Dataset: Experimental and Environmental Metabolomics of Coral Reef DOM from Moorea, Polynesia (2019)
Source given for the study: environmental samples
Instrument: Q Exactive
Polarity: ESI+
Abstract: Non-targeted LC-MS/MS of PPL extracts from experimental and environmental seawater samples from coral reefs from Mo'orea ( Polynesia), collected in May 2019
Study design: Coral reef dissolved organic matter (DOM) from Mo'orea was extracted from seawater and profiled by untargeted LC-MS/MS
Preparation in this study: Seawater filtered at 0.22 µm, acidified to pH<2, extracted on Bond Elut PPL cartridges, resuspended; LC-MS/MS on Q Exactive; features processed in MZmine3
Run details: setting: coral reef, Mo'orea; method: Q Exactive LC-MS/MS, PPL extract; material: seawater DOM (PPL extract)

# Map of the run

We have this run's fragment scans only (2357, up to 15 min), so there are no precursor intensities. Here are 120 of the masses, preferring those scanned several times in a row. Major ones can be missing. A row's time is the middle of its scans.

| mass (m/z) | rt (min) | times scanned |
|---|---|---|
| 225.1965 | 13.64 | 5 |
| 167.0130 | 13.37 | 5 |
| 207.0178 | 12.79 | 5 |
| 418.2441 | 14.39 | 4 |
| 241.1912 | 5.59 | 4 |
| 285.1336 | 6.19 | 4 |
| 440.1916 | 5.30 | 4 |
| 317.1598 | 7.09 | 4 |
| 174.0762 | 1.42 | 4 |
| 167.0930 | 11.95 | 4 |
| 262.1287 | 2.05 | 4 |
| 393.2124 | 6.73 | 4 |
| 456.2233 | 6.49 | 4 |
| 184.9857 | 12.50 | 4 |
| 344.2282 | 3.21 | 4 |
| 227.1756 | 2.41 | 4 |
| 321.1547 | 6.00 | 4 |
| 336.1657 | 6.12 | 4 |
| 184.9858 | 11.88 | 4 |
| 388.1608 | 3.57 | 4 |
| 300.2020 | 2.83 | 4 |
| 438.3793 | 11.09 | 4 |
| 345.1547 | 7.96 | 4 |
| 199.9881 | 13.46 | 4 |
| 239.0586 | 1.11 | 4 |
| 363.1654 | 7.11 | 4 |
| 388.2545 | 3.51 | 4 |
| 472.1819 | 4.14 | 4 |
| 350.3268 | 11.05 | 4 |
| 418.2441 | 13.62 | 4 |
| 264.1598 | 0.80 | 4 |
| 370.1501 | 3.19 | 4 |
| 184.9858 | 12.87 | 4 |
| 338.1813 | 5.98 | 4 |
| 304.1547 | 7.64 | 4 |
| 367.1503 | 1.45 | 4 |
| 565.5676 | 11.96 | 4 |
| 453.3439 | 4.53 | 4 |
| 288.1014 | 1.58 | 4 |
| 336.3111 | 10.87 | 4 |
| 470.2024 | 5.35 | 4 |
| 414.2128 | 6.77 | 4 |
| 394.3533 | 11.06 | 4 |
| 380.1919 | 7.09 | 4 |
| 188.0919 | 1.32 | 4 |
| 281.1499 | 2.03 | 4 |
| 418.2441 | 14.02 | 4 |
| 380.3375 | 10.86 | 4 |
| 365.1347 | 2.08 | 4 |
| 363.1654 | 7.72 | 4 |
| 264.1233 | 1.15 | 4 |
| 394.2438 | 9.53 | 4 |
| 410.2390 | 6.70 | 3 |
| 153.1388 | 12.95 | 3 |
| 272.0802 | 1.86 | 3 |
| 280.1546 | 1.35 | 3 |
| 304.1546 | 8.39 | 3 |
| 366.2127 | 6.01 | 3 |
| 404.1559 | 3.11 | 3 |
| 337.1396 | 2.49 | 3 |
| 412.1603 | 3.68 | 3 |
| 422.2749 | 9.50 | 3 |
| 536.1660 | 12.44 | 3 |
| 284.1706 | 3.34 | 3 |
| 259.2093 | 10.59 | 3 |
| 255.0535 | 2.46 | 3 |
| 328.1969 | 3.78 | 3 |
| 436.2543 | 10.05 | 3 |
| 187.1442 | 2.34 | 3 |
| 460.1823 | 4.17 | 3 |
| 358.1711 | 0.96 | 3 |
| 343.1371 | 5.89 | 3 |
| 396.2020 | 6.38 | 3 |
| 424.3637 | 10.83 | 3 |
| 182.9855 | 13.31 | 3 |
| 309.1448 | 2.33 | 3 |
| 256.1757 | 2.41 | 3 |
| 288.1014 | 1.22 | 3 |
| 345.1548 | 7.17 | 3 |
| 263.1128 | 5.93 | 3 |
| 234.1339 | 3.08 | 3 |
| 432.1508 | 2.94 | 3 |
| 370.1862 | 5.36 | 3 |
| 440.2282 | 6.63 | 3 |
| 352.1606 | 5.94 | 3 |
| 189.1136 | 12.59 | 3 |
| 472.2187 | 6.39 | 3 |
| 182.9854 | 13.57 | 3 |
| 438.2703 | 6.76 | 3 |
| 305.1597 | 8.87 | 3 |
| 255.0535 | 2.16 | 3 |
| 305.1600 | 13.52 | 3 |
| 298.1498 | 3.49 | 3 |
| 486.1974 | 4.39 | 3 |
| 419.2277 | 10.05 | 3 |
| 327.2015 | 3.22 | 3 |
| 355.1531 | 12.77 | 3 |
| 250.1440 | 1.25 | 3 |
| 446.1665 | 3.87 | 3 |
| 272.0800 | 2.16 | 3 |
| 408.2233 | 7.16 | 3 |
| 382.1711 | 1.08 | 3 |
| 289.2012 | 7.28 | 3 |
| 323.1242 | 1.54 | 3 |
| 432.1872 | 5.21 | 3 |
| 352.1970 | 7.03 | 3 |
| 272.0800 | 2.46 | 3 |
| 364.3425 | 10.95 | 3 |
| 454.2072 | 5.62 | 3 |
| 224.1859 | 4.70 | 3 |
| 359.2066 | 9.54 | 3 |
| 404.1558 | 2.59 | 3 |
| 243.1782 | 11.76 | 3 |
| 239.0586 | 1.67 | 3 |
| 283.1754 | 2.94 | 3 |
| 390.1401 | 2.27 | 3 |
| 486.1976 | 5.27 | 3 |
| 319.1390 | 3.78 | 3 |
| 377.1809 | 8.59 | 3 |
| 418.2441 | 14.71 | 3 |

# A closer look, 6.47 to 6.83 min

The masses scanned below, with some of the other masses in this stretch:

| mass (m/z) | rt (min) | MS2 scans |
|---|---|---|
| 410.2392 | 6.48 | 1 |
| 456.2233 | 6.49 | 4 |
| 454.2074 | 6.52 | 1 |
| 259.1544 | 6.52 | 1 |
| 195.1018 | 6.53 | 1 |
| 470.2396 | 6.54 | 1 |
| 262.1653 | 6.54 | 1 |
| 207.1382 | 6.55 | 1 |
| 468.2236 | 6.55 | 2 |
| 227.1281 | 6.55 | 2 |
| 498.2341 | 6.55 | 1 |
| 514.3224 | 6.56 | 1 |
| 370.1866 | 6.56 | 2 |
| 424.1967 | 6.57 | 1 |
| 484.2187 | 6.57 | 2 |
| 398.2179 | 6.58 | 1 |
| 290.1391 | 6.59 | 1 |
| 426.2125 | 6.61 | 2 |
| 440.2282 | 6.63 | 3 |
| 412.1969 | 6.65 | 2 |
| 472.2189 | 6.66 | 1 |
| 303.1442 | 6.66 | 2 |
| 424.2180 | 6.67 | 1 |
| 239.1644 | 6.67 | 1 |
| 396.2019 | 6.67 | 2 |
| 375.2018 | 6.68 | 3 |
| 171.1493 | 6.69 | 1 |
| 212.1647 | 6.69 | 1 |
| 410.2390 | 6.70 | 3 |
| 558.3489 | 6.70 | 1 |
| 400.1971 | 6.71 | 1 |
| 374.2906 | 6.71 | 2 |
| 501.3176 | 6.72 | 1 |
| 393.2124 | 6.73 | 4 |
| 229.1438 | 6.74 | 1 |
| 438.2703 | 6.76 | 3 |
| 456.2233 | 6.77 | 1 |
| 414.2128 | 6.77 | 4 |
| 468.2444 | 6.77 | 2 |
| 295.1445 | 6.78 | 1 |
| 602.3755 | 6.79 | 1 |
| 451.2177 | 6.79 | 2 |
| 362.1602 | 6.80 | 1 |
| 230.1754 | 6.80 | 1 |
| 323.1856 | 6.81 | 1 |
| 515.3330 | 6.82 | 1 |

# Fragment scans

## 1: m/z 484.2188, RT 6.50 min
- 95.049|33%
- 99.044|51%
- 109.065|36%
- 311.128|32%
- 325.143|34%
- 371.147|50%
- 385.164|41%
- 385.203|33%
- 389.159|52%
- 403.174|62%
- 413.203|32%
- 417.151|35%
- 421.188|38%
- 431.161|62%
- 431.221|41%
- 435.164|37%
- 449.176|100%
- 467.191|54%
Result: C23H34NO10+; most likely C23H30O10 as [M+NH4]+. No structure assigned.
Peak assignments:
95.049 C6H7O+
99.044 C5H7O2+
109.065 C7H9O+
325.143 C20H21O4+
385.164 C22H25O6+
467.191 C23H31O10+ (loss of NH3)

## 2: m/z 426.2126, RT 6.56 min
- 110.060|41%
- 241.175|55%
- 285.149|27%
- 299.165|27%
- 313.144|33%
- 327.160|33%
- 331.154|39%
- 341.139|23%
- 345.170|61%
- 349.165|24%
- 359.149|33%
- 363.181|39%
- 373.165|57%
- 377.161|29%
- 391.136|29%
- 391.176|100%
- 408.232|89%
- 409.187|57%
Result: Composition C21H32NO8+; not identified further.
Peak assignments:
285.149 C18H21O3+
299.165 C19H23O3+
313.144 C19H21O4+
327.160 C20H23O4+
331.154 C19H23O5+
341.139 C20H21O5+
345.170 C20H25O5+
349.165 C19H25O6+ (loss of C2H7NO2)
359.149 C20H23O6+
363.181 C20H27O6+ (loss of CH5NO2)
373.165 C21H25O6+ (loss of 2 H2O + NH3)
377.161 C20H25O7+
391.176 C21H27O7+ (loss of H2O + NH3)
409.187 C21H29O8+ (loss of NH3)

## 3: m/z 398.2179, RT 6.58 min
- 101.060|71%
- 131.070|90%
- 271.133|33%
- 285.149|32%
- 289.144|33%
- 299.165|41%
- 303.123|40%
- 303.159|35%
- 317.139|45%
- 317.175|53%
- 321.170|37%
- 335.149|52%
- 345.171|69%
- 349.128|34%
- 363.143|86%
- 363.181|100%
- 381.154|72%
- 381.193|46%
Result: C20H32NO7+; most likely C20H28O7 as [M+NH4]+. No structure assigned.
Peak assignments:
101.060 C5H9O2+
131.070 C6H11O3+
271.133 C17H19O3+
285.149 C18H21O3+
289.144 C17H21O4+
299.165 C19H23O3+
303.123 C17H19O5+
303.159 C18H23O4+
317.139 C18H21O5+
317.175 C19H25O4+
321.170 C18H25O5+ (loss of C2H7NO2)
335.149 C18H23O6+
345.171 C20H25O5+ (loss of 2 H2O + NH3)
363.181 C20H27O6+ (loss of H2O + NH3)

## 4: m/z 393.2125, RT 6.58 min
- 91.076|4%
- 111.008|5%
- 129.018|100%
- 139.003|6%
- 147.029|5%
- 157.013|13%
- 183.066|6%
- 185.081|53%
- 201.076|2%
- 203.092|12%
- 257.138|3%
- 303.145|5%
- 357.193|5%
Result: C18H33O9+; most likely C18H32O9 as [M+H]+. No structure assigned. Class: Carboxylic acids and derivatives.
Peak assignments:
111.008 C5H3O3+
129.018 C5H5O4+
147.029 C5H7O5+
157.013 C6H5O5+
183.066 C9H11O4+
185.081 C9H13O4+
203.092 C9H15O5+ (loss of C9H18O4)
303.145 C14H23O7+ (loss of C4H10O2)

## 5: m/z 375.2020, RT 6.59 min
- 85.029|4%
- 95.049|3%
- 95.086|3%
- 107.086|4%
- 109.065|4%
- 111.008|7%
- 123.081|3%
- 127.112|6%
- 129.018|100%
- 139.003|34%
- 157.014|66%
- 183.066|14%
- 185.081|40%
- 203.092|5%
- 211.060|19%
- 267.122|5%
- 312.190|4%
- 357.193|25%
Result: C18H31O8+; most likely C18H30O8 as [M+H]+. No structure assigned. Class: Carboxylic acids and derivatives.
Peak assignments:
85.029 C4H5O2+
107.086 C8H11+
109.065 C7H9O+
111.008 C5H3O3+
127.112 C8H15O+
129.018 C5H5O4+
157.014 C6H5O5+
183.066 C9H11O4+ (loss of C9H20O4)
185.081 C9H13O4+ (loss of C9H18O4)
203.092 C9H15O5+ (loss of C9H16O3)

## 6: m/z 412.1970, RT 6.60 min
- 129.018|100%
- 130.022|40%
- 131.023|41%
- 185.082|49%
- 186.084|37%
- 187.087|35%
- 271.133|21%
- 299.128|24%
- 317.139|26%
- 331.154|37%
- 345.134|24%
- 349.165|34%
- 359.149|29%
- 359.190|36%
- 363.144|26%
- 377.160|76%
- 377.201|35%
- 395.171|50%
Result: C20H30NO8+; most likely C20H26O8 as [M+NH4]+. No structure assigned.
Peak assignments:
129.018 C5H5O4+
185.082 C9H13O4+
271.133 C17H19O3+
299.128 C18H19O4+
317.139 C18H21O5+
331.154 C19H23O5+
345.134 C19H21O6+
349.165 C19H25O6+ (loss of CH5NO2)
359.149 C20H23O6+ (loss of 2 H2O + NH3)
363.144 C19H23O7+
377.160 C20H25O7+ (loss of H2O + NH3)
395.171 C20H27O8+ (loss of NH3)
Candidates for C20H26O8 [M+NH4]+, with the chance of each:
COC(=O)C(C)C1OC(=O)C=C2C1C(O)C1OC(=O)C3(C)CCC(O)C2(C)C13 0.11
Glaucarubolone, CC1=CC(=O)C(O)C2(C)C1CC1OC(=O)C(O)C3C(C)C(O)C4(O)OCC13C42 0.04
something else 0.85

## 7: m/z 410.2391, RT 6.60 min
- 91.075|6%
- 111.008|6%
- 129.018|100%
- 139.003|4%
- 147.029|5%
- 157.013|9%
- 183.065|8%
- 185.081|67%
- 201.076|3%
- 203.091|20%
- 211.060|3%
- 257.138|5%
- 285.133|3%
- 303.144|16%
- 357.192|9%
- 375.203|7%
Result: Appears at about the same time as scan 4, and the two masses fit one molecule, C18H32O9, as [M+H]+ there and [M+NH4]+ here. The ion is then C18H36NO9+.
Peak assignments:
91.075 C4H11O2+
111.008 C5H3O3+
129.018 C5H5O4+
147.029 C5H7O5+
157.013 C6H5O5+
183.065 C9H11O4+
185.081 C9H13O4+
203.091 C9H15O5+
357.192 C18H29O7+ (loss of 2 H2O + NH3)

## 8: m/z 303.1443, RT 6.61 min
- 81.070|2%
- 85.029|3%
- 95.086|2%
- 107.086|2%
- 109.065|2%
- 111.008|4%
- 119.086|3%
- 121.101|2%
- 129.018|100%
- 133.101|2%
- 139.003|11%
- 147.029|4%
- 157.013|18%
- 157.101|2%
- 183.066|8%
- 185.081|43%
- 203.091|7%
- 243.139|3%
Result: Composition C14H23O7+; not identified further. Class: Carboxylic acids and derivatives.
Peak assignments:
111.008 C5H3O3+ (loss of C9H20O4)
129.018 C5H5O4+ (loss of C9H18O3)
147.029 C5H7O5+ (loss of C9H16O2)
157.013 C6H5O5+ (loss of C8H18O2)
183.066 C9H11O4+ (loss of C5H12O3)
185.081 C9H13O4+ (loss of C5H10O3)
203.091 C9H15O5+ (loss of C5H8O2)

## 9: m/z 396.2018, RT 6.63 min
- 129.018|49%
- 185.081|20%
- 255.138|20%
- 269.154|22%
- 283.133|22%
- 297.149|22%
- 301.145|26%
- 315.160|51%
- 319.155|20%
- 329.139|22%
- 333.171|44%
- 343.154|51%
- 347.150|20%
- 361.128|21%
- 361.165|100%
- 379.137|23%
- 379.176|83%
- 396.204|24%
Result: C20H30NO7+; most likely C20H26O7 as [M+NH4]+. No structure assigned.
Peak assignments:
129.018 C5H5O4+
185.081 C9H13O4+
255.138 C17H19O2+
269.154 C18H21O2+
283.133 C18H19O3+
297.149 C19H21O3+
301.145 C18H21O4+
315.160 C19H23O4+
319.155 C18H23O5+ (loss of C2H7NO2)
329.139 C19H21O5+
333.171 C19H25O5+ (loss of CH5NO2)
343.154 C20H23O5+ (loss of 2 H2O + NH3)
347.150 C19H23O6+
361.165 C20H25O6+ (loss of H2O + NH3)
379.176 C20H27O7+ (loss of NH3)
396.204 C20H30NO7+ (precursor)

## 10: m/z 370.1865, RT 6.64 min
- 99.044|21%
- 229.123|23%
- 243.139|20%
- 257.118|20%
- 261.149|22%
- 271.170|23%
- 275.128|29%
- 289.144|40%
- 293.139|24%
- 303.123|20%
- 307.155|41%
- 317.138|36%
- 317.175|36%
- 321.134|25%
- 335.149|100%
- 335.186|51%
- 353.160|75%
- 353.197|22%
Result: C18H28NO7+; most likely C18H24O7 as [M+NH4]+. No structure assigned.
Peak assignments:
99.044 C5H7O2+
229.123 C15H17O2+
243.139 C16H19O2+
257.118 C16H17O3+
261.149 C16H21O3+ (loss of C2H7NO4)
275.128 C16H19O4+
289.144 C17H21O4+
293.139 C16H21O5+ (loss of C2H7NO2)
303.123 C17H19O5+
307.155 C17H23O5+ (loss of CH5NO2)
317.138 C18H21O5+ (loss of 2 H2O + NH3)
321.134 C17H21O6+
335.149 C18H23O6+ (loss of H2O + NH3)
353.160 C18H25O7+ (loss of NH3)

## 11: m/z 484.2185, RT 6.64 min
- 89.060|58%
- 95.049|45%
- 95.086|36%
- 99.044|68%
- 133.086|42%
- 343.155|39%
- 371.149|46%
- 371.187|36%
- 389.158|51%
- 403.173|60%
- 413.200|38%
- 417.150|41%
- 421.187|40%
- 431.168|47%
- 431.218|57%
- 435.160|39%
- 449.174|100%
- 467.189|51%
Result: C23H34NO10+; most likely C23H30O10 as [M+NH4]+. No structure assigned.
Peak assignments:
89.060 C4H9O2+
95.049 C6H7O+
95.086 C7H11+
99.044 C5H7O2+
133.086 C6H13O3+
343.155 C20H23O5+
371.149 C21H23O6+
421.187 C22H29O8+ (loss of CH5NO2)

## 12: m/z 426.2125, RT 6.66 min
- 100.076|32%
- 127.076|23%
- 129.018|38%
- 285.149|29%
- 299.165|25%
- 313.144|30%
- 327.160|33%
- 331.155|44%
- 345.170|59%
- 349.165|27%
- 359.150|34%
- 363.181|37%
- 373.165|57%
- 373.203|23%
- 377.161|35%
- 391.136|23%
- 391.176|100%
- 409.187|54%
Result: Composition C21H32NO8+; not identified further.
Peak assignments:
127.076 C7H11O2+
129.018 C5H5O4+
285.149 C18H21O3+
299.165 C19H23O3+
313.144 C19H21O4+
327.160 C20H23O4+
331.155 C19H23O5+
345.170 C20H25O5+
349.165 C19H25O6+ (loss of C2H7NO2)
359.150 C20H23O6+
363.181 C20H27O6+ (loss of CH5NO2)
373.165 C21H25O6+ (loss of 2 H2O + NH3)
391.176 C21H27O7+ (loss of H2O + NH3)
409.187 C21H29O8+ (loss of NH3)

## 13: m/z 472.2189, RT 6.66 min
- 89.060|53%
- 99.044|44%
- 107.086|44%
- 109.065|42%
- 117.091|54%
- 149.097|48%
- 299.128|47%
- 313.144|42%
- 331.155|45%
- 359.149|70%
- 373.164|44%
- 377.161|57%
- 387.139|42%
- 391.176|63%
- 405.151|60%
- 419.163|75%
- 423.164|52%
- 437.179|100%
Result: Composition C22H34NO10+; not identified further.
Peak assignments:
89.060 C4H9O2+
99.044 C5H7O2+
107.086 C8H11+
109.065 C7H9O+
117.091 C6H13O2+
149.097 C10H13O+
313.144 C19H21O4+
331.155 C19H23O5+
359.149 C20H23O6+
377.161 C20H25O7+
391.176 C21H27O7+

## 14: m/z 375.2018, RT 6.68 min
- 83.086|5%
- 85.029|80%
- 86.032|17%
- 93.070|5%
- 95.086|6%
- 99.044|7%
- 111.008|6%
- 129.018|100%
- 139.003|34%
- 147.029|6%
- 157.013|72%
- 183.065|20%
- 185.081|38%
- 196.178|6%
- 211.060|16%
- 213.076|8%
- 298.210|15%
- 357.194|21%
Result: C18H31O8+; most likely C18H30O8 as [M+H]+. No structure assigned. Class: Carboxylic acids and derivatives.
Peak assignments:
83.086 C6H11+
85.029 C4H5O2+
93.070 C7H9+
95.086 C7H11+
99.044 C5H7O2+
111.008 C5H3O3+
129.018 C5H5O4+
147.029 C5H7O5+
157.013 C6H5O5+
183.065 C9H11O4+ (loss of C9H20O4)
185.081 C9H13O4+ (loss of C9H18O4)
213.076 C10H13O5+ (loss of C8H18O3)

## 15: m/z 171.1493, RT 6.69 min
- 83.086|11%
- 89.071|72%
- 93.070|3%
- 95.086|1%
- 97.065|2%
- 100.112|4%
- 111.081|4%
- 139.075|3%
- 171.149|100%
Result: C9H19N2O+; most likely C9H18N2O as [M+H]+. No structure assigned.
Peak assignments:
83.086 C6H11+ (loss of C3H8N2O)
89.071 C3H9N2O+ (loss of C6H10)
93.070 C7H9+
100.112 C6H14N+ (loss of C3H5NO)
111.081 C7H11O+ (loss of C2H8N2)
171.149 C9H19N2O+ (precursor)
Candidates for C9H18N2O [M+H]+, with the chance of each:
2-amino-N-cyclohexylpropanamide, CC(N)C(=O)NC1CCCCC1 0.08
2-(methylamino)-N-(1-methylcyclopentyl)acetamide, CNCC(=O)NC1(C)CCCC1 0.04
1-Cyclohexyl-3-ethylurea, CCNC(=O)NC1CCCCC1 0.04
something else 0.84

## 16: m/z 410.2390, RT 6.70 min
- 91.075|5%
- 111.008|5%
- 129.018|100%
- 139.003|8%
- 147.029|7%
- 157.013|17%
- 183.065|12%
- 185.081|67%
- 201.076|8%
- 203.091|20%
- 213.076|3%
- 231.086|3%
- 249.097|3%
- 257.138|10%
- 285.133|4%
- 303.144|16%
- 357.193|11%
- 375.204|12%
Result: Appears at about the same time as scan 4, and the two masses fit one molecule, C18H32O9, as [M+H]+ there and [M+NH4]+ here. That would make the ion C18H36NO9+.
Peak assignments:
91.075 C4H11O2+
111.008 C5H3O3+
129.018 C5H5O4+
147.029 C5H7O5+
157.013 C6H5O5+
183.065 C9H11O4+
185.081 C9H13O4+
201.076 C9H13O5+
203.091 C9H15O5+

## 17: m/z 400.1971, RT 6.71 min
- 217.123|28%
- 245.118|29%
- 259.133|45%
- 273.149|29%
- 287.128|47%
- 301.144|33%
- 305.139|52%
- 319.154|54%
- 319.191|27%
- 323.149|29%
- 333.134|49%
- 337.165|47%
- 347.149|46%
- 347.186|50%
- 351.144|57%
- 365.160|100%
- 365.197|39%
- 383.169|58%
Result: C19H30NO8+; most likely C19H26O8 as [M+NH4]+. No structure assigned.
Peak assignments:
217.123 C14H17O2+ (loss of C5H13NO6)
259.133 C16H19O3+
273.149 C17H21O3+
287.128 C17H19O4+
301.144 C18H21O4+
305.139 C17H21O5+
319.154 C18H23O5+
323.149 C17H23O6+ (loss of C2H7NO2)
333.134 C18H21O6+
337.165 C18H25O6+ (loss of CH5NO2)
347.149 C19H23O6+ (loss of 2 H2O + NH3)
351.144 C18H23O7+
365.160 C19H25O7+ (loss of H2O + NH3)

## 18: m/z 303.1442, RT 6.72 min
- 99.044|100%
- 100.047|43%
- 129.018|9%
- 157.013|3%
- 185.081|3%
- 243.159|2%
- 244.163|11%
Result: Composition C14H23O7+; not identified further. This scan alone may not settle the call.
Peak assignments:
99.044 C5H7O2+
129.018 C5H5O4+ (loss of C9H18O3)

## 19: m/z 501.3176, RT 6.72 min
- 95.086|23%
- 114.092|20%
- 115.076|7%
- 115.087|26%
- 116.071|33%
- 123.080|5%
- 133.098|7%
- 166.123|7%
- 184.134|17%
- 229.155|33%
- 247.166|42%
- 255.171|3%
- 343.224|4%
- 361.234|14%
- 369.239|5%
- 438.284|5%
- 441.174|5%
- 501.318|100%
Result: C25H45N2O8+; most likely C25H44N2O8 as [M+H]+. No structure assigned.
Peak assignments:
95.086 C7H11+
114.092 C6H12NO+
115.076 C6H11O2+
115.087 C5H11N2O+
116.071 C5H10NO2+
123.080 C8H11O+
133.098 C5H13N2O2+
166.123 C10H16NO+
184.134 C10H18NO2+
229.155 C11H21N2O3+
247.166 C11H23N2O4+
255.171 C13H23N2O3+
343.224 C17H31N2O5+ (loss of C8H14O3)
361.234 C17H33N2O6+ (loss of C8H12O2)
369.239 C19H33N2O5+ (loss of C6H12O3)
501.318 C25H45N2O8+ (precursor)

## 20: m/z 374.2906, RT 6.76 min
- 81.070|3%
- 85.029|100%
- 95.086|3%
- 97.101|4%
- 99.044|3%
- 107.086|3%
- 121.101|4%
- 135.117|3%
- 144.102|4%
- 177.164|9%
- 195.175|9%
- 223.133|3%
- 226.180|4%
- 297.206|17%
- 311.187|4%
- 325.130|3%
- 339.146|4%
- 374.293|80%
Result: Lipid: CAR 13:0;O (C20H39NO5, [M+H]+).
Peak assignments:
85.029 C4H5O2+
97.101 C7H13+
177.164 C13H21+
195.175 C13H23O+ (loss of C7H17NO4)
226.180 C13H24NO2+ (loss of C7H16O3)
297.206 C17H29O4+
374.293 C20H40NO5+ (precursor)

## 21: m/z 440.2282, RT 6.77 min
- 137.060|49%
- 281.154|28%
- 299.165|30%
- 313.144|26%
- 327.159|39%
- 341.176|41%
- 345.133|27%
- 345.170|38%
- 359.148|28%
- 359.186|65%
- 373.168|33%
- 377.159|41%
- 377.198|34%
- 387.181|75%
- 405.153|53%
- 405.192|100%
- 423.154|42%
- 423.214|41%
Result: C22H34NO8+; most likely C22H30O8 as [M+NH4]+. No structure assigned.
Peak assignments:
137.060 C8H9O2+
281.154 C19H21O2+
299.165 C19H23O3+
313.144 C19H21O4+
327.159 C20H23O4+
341.176 C21H25O4+
345.133 C19H21O6+
345.170 C20H25O5+
359.148 C20H23O6+
359.186 C21H27O5+
377.159 C20H25O7+
387.181 C22H27O6+ (loss of 2 H2O + NH3)
405.192 C22H29O7+ (loss of H2O + NH3)

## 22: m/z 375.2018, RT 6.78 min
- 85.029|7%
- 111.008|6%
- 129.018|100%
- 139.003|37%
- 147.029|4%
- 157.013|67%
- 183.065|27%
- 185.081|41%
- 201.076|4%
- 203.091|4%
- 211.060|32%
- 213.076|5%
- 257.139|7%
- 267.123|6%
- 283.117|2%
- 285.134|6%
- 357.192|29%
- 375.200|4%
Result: C18H31O8+; most likely C18H30O8 as [M+H]+. No structure assigned. Class: Carboxylic acids and derivatives.
Peak assignments:
85.029 C4H5O2+
111.008 C5H3O3+
129.018 C5H5O4+
157.013 C6H5O5+
183.065 C9H11O4+ (loss of C9H20O4)
185.081 C9H13O4+ (loss of C9H18O4)
203.091 C9H15O5+ (loss of C9H16O3)
213.076 C10H13O5+ (loss of C8H18O3)
257.139 C13H21O5+ (loss of C5H10O3)
285.134 C14H21O6+ (loss of C4H10O2)
357.192 C18H29O7+ (loss of H2O)
375.200 C18H31O8+ (precursor)

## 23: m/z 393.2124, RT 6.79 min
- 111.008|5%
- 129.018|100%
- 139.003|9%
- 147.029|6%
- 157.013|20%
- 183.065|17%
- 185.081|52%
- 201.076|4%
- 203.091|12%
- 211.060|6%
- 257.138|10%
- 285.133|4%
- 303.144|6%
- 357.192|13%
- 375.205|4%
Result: C18H33O9+; most likely C18H32O9 as [M+H]+. No structure assigned.
Peak assignments:
111.008 C5H3O3+
129.018 C5H5O4+
147.029 C5H7O5+
157.013 C6H5O5+
183.065 C9H11O4+
185.081 C9H13O4+
203.091 C9H15O5+ (loss of C9H18O4)
211.060 C10H11O5+
257.138 C13H21O5+ (loss of C5H12O4)
303.144 C14H23O7+ (loss of C4H10O2)
357.192 C18H29O7+ (loss of 2 H2O)

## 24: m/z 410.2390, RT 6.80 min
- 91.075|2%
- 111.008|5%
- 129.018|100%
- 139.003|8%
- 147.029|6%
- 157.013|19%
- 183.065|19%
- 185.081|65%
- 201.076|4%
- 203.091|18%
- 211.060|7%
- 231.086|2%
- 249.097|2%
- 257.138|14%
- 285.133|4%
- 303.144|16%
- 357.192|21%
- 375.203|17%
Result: This mass peaks at the same time as that of scan 4, and together they fit one molecule, C18H32O9, as [M+H]+ there and [M+NH4]+ here. The ion is then C18H36NO9+.
Peak assignments:
111.008 C5H3O3+
129.018 C5H5O4+
147.029 C5H7O5+
157.013 C6H5O5+
183.065 C9H11O4+
185.081 C9H13O4+
201.076 C9H13O5+
203.091 C9H15O5+
211.060 C10H11O5+
357.192 C18H29O7+ (loss of 2 H2O + NH3)
375.203 C18H31O8+ (loss of H2O + NH3)

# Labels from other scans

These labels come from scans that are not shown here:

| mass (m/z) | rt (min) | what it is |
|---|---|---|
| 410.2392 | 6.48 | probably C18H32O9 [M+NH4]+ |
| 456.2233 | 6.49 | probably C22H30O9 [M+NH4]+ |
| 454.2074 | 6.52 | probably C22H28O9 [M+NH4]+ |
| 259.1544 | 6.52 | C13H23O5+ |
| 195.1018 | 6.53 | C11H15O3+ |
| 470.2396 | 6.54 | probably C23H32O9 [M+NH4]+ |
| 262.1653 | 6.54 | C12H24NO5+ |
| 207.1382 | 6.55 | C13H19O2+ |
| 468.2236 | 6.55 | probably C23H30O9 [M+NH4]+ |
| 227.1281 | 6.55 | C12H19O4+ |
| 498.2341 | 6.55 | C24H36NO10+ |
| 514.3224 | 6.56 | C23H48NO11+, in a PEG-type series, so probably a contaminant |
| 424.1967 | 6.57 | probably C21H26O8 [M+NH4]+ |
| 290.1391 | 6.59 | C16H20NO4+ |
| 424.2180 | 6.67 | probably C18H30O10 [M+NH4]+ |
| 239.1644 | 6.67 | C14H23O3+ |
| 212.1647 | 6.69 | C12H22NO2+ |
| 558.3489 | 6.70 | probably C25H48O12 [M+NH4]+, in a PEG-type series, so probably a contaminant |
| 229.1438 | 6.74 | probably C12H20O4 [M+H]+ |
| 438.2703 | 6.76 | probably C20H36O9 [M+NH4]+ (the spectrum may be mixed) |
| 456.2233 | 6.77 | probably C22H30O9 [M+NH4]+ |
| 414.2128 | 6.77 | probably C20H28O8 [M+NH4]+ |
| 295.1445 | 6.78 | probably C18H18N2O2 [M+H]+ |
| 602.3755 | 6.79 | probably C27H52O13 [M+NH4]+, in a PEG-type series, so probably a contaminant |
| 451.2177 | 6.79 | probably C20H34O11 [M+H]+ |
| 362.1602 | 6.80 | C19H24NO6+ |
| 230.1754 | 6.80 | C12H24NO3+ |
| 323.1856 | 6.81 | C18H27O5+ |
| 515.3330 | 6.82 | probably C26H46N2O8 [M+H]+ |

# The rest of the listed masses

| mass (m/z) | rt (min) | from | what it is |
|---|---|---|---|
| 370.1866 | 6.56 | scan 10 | probably C18H24O7 [M+NH4]+ |
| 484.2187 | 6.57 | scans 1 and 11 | probably C23H30O10 [M+NH4]+ |
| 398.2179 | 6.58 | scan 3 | probably C20H28O7 [M+NH4]+ |
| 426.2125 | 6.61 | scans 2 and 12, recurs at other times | C21H32NO8+ (perhaps background, or a peak's tail) |
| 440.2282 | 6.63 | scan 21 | probably C22H30O8 [M+NH4]+ |
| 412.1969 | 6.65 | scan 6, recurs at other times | probably C20H26O8 [M+NH4]+ (perhaps background, or a peak's tail) |
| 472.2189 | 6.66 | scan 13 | C22H34NO10+ |
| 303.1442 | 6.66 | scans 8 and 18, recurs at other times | C14H23O7+ (perhaps background, or a peak's tail) |
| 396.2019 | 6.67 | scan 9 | probably C20H26O7 [M+NH4]+ |
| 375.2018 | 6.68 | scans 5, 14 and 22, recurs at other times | probably C18H30O8 [M+H]+ (perhaps background, or a peak's tail) |
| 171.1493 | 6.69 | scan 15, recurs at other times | probably C9H18N2O [M+H]+ (perhaps background, or a peak's tail) |
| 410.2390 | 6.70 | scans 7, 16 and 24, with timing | probably [M+NH4]+ of the molecule that gives 393.2124 (C18H32O9) |
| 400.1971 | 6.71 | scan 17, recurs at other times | probably C19H26O8 [M+NH4]+ (perhaps background, or a peak's tail) |
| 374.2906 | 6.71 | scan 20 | CAR 13:0;O, C20H39NO5 [M+H]+ |
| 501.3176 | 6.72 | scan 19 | probably C25H44N2O8 [M+H]+ |
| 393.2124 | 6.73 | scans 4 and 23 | probably C18H32O9 [M+H]+ |
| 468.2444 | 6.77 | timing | probably [M+NH4]+ of the molecule that gives 451.2177 (C20H34O11) |

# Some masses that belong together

- At 6.73 min, 2 masses probably come from one molecule, C18H32O9: 393.2124 [M+H]+ and 410.2390 [M+NH4]+.
- At 6.79 min, 2 masses probably come from one molecule, C20H34O11: 451.2177 [M+H]+ and 468.2444 [M+NH4]+.